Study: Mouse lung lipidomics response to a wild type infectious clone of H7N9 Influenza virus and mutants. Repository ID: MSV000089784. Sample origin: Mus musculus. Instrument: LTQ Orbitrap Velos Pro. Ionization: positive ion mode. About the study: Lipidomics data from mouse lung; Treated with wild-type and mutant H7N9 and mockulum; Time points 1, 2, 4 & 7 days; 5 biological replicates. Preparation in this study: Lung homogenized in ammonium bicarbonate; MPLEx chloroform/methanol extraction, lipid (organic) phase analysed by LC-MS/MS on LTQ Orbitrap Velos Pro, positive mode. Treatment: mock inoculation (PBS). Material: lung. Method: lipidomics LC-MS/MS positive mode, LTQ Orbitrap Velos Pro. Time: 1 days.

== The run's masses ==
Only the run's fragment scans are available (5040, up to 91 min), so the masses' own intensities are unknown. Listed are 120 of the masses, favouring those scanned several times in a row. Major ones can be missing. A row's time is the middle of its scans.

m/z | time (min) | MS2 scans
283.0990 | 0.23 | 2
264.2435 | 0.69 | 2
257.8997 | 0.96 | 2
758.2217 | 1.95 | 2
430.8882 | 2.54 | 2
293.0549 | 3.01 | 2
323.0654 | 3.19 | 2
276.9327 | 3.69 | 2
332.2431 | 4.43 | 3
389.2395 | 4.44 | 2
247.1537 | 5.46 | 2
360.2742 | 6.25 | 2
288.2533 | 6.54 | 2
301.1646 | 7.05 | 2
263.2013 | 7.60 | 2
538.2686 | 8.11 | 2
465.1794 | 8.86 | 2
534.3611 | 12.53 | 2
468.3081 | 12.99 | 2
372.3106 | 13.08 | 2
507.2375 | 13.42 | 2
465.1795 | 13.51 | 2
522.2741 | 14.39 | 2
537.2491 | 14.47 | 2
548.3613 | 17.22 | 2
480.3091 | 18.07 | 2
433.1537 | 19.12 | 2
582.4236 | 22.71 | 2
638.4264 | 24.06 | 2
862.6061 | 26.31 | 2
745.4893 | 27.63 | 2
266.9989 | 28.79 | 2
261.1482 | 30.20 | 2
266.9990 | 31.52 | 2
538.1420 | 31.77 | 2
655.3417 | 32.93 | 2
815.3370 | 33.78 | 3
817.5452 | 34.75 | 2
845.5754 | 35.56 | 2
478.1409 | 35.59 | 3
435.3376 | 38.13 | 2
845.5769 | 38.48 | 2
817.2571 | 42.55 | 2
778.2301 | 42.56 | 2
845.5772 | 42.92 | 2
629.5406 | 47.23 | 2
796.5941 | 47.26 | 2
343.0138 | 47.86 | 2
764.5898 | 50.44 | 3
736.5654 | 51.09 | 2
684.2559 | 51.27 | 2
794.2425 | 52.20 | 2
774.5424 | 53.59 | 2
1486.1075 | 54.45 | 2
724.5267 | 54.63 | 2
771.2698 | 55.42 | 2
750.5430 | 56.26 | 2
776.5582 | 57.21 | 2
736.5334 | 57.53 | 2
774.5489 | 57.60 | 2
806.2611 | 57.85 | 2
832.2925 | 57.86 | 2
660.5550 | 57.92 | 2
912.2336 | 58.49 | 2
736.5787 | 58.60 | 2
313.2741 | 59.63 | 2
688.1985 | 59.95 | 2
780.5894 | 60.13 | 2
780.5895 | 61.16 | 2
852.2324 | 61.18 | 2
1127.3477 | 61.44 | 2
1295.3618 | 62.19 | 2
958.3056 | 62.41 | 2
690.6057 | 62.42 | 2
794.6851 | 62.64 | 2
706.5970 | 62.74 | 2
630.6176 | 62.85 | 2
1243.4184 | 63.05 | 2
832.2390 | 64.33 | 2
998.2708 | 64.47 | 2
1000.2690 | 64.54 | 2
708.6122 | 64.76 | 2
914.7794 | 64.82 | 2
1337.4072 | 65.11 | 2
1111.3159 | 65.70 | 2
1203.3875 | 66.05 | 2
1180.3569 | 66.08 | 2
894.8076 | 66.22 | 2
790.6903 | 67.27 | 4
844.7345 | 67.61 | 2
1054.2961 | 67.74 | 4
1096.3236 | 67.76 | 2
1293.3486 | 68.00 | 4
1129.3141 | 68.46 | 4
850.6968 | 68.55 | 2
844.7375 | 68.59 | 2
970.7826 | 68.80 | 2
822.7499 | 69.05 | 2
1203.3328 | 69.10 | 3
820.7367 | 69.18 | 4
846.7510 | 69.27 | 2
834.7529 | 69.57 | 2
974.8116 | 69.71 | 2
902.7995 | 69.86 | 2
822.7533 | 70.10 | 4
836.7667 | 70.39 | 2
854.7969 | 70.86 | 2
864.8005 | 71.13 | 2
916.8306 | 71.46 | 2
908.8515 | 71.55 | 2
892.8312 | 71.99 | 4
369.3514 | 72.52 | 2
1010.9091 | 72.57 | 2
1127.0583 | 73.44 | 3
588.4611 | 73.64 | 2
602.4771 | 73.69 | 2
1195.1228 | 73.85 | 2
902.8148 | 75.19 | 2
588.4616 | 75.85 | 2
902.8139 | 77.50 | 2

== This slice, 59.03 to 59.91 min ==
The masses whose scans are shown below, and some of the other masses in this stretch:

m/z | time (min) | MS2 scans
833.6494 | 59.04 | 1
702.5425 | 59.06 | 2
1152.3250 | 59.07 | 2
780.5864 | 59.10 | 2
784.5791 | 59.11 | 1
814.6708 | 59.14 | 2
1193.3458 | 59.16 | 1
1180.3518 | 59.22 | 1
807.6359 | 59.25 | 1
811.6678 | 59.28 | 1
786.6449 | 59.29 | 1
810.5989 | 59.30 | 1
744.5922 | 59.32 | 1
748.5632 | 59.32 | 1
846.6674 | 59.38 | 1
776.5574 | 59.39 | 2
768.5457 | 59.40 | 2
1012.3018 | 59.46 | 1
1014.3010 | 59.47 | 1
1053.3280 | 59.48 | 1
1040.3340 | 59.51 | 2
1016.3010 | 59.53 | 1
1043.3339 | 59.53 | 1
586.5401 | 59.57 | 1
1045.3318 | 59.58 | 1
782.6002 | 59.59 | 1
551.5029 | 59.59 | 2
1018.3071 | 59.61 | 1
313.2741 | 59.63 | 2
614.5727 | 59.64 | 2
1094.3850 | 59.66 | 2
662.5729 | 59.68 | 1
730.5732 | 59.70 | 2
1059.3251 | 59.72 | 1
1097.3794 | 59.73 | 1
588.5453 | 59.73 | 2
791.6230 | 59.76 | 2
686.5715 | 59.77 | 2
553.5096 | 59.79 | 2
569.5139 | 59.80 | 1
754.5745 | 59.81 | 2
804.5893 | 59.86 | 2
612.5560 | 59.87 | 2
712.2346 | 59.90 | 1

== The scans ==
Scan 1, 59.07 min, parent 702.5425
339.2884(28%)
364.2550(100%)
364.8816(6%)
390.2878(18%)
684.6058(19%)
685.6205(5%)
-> Ion formula C39H77NO7P+; adduct and structure open.

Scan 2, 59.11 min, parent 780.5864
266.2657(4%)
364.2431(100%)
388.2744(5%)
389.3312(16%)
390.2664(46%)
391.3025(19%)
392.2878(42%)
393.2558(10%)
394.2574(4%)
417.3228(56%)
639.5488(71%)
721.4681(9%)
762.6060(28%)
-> Ion formula probably C45H83NO7P+. A better scan would help confirm this.

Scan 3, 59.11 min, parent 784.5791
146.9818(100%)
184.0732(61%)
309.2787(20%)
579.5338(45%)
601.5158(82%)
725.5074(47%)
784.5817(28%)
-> Ion formula probably C42H84NNaO8P+. Class: Glycerophospholipids.
Annotated peaks: 784.5817 C42H84NNaO8P+ precursor | 725.5074 C39H75NaO8P+ loss of C3H9N | 601.5158 C37H70NaO4+ | 309.2787 C20H37O2+ | 146.9818 C2H5NaO4P+

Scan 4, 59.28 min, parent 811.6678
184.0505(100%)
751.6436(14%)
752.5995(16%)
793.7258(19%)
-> Probably SM 42:3;O2, C47H91N2O6P, as [M+H]+. This ion alone may not settle the call.

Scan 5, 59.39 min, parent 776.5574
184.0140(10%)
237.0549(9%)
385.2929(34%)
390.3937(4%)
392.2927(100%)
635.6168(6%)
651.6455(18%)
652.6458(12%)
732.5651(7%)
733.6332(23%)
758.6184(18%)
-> Ion C45H79NO7P+, likely [M+H]+ of C45H78NO7P; structure open. Class: Glycerophospholipids.
Annotated peaks: 392.2927 C20H43NO4P+ | 237.0549 C15H9O3+

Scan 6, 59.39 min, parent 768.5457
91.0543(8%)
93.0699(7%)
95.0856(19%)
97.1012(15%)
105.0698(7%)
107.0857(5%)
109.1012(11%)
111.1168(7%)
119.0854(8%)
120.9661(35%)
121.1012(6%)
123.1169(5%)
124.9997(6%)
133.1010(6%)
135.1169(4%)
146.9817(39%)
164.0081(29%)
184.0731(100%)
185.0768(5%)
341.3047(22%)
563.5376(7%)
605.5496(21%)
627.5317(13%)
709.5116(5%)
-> Small ions: 133.1010 C10H13+, 123.1169 C9H15+, 121.1012 C9H13+, 119.0854 C9H11+, 111.1168 C8H15+, 109.1012 C8H13+, 105.0698 C8H9+, 97.1012 C7H13+, 95.0856 C7H11+, 93.0699 C7H9+, 91.0543 C7H7+. No confident formula. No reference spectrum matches.

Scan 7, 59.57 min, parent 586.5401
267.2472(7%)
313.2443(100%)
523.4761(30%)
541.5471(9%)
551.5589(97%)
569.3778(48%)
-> Ion formula probably C35H72NO5+. Some main peaks are unassigned, so the spectrum may be mixed.

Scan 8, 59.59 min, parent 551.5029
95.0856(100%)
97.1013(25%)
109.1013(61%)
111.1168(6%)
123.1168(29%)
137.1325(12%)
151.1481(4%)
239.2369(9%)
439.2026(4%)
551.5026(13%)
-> Ion formula C35H67O4+; adduct and structure open. Class: Glycerolipids.
Annotated peaks: 551.5026 C35H67O4+ precursor | 239.2369 C16H31O+ | 151.1481 C11H19+ | 137.1325 C10H17+ | 123.1168 C9H15+ | 111.1168 C8H15+ | 109.1013 C8H13+ | 97.1013 C7H13+ | 95.0856 C7H11+

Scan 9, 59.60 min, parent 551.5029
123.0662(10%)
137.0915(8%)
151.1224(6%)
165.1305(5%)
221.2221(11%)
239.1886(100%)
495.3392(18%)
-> Ion formula C35H67O4+; adduct and structure open. A better scan would help confirm this.

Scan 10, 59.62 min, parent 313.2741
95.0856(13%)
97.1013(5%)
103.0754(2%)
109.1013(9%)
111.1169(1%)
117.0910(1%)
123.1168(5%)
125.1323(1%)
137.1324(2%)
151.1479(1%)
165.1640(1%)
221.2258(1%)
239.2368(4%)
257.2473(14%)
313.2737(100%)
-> Probably MG 16:0, C19H38O4, as [M+H-H2O]+.
Annotated peaks: 313.2737 C19H37O3+ precursor | 257.2473 C16H33O2+ loss of C3H4O | 239.2368 C16H31O+ loss of C3H6O2 | 221.2258 C16H29+ loss of C3H8O3 | 165.1640 C12H21+ | 151.1479 C11H19+ | 137.1324 C10H17+ | 125.1323 C9H17+ | 123.1168 C9H15+ | 117.0910 C6H13O2+ | 111.1169 C8H15+ | 109.1013 C8H13+ | 103.0754 C5H11O2+ | 97.1013 C7H13+ | 95.0856 C7H11+

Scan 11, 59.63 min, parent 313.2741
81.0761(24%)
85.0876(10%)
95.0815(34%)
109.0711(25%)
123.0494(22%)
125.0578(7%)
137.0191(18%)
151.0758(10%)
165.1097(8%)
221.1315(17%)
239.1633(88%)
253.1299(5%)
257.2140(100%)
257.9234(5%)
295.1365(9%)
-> Ion formula C19H37O3+; adduct and structure open. A better scan would help confirm this. Some main peaks are unassigned, so the spectrum may be mixed.

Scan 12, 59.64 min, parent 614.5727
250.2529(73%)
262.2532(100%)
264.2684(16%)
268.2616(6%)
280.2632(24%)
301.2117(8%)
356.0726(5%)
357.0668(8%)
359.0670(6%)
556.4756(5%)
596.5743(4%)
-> Ion formula probably C37H76NO5+. A better scan would help confirm this.
Annotated peaks: 280.2632 C18H34NO+ | 264.2684 C18H34N+ | 262.2532 C18H32N+ | 250.2529 C17H32N+

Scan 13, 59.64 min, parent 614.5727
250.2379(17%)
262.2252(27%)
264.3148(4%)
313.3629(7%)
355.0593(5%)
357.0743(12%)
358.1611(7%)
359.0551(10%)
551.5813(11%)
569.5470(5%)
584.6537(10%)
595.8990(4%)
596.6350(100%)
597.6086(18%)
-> Ion formula probably C37H76NO5+. A better scan would help confirm this. Some main peaks are unassigned, so the spectrum may be mixed.

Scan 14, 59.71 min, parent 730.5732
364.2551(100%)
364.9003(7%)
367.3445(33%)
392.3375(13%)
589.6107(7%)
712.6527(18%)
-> Ion formula probably C41H81NO7P+. A better scan would help confirm this.

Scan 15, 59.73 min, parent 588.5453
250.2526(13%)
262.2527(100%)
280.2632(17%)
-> Formula candidates: C37H70N3O2+ 0.44. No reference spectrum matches.

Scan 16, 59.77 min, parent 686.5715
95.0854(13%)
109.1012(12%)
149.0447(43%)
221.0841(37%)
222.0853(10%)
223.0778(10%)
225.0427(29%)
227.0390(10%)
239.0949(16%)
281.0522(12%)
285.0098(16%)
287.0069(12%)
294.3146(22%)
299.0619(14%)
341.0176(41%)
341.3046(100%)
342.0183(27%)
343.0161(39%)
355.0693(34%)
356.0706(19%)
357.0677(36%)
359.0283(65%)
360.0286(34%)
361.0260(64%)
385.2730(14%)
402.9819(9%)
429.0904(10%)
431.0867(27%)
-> Precursor ion composition C43H76NO5+; no structure assigned.
Annotated peaks: 385.2730 C25H37O3+ | 341.3046 C21H41O3+ | 294.3146 C20H40N+ | 239.0949 C15H13NO2+• | 221.0841 C15H11NO+• | 149.0447 C5H9O5+ | 109.1012 C8H13+ | 95.0854 C7H11+

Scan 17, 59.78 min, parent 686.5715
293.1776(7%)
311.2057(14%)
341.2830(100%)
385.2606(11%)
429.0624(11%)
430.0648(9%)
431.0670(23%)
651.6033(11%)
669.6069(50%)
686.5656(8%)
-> Ion formula probably C43H76NO5+.
Annotated peaks: 686.5656 C43H76NO5+ precursor | 385.2606 C24H35NO3+• | 341.2830 C24H37O+

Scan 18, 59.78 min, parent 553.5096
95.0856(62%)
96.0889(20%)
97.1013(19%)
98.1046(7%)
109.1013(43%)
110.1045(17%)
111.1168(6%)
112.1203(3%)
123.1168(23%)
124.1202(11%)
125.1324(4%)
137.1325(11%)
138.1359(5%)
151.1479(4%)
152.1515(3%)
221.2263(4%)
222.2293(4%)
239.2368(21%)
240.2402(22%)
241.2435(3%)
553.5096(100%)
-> Small ions: 151.1479 C11H19+, 137.1325 C10H17+, 125.1324 C9H17+, 123.1168 C9H15+, 111.1168 C8H15+, 109.1013 C8H13+, 97.1013 C7H13+, 95.0856 C7H11+. No confident formula. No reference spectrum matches.

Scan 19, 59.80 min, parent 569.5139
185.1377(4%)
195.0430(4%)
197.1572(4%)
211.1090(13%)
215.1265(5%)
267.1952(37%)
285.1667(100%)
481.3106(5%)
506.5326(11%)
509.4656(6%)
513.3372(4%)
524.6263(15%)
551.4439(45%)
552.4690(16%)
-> Ion formula probably C35H69O5+. A better scan would help confirm this. Some main peaks are unassigned, so the spectrum may be mixed.

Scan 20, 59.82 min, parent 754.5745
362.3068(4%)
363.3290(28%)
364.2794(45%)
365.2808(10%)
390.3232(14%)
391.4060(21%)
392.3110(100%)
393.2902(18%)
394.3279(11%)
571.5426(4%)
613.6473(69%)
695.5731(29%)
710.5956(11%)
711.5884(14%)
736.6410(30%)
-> Ion formula probably C43H81NO7P+. A better scan would help confirm this.

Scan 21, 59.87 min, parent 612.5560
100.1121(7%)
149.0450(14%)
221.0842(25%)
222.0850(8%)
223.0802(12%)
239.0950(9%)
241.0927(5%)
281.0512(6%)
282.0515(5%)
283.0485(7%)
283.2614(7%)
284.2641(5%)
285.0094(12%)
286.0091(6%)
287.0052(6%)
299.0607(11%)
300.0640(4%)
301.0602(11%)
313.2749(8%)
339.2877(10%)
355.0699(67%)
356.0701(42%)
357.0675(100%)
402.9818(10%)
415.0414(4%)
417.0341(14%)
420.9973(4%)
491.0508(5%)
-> Ion formula C37H74NO5+; adduct and structure open. Some main peaks are unassigned, so the spectrum may be mixed.

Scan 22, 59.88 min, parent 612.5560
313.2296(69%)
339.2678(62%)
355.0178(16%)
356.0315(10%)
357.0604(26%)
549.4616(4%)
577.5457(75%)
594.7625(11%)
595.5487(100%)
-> Ion formula probably C37H74NO5+. A better scan would help confirm this. Some main peaks are unassigned, so the spectrum may be mixed.

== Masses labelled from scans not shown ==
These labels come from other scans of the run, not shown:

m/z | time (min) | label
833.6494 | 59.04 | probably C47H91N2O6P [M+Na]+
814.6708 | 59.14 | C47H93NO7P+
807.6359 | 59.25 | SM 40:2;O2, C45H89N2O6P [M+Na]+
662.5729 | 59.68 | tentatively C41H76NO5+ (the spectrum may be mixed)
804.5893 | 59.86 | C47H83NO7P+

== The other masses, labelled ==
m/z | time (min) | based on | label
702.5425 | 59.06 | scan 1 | probably C39H77NO7P+
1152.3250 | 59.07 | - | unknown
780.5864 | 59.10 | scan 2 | tentatively C45H83NO7P+
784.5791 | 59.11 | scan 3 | tentatively C42H84NNaO8P+
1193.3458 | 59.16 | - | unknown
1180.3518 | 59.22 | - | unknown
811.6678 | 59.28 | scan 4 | likely SM 42:3;O2, C47H91N2O6P [M+H]+
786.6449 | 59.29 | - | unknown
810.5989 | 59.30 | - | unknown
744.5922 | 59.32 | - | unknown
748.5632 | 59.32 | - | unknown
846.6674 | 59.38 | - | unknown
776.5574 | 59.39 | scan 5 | probably C45H78NO7P [M+H]+
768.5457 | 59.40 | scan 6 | unknown
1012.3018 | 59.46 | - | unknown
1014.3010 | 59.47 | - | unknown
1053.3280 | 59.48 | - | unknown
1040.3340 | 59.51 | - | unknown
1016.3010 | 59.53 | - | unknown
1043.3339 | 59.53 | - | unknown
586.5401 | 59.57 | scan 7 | tentatively C35H72NO5+ (the spectrum may be mixed)
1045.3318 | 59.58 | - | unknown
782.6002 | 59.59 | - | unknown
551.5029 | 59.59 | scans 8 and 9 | C35H67O4+
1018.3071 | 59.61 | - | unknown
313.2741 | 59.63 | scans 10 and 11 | likely MG 16:0, C19H38O4 [M+H-H2O]+
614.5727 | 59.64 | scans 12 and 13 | tentatively C37H76NO5+
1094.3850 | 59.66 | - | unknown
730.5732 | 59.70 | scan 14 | tentatively C41H81NO7P+
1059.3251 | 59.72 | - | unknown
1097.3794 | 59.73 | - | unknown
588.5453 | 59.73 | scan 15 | unknown
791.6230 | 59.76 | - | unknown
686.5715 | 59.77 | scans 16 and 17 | C43H76NO5+
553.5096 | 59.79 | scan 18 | unknown
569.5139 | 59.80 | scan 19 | tentatively C35H69O5+ (the spectrum may be mixed)
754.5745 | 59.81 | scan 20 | tentatively C43H81NO7P+
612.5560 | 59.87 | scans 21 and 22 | probably C37H74NO5+ (the spectrum may be mixed)
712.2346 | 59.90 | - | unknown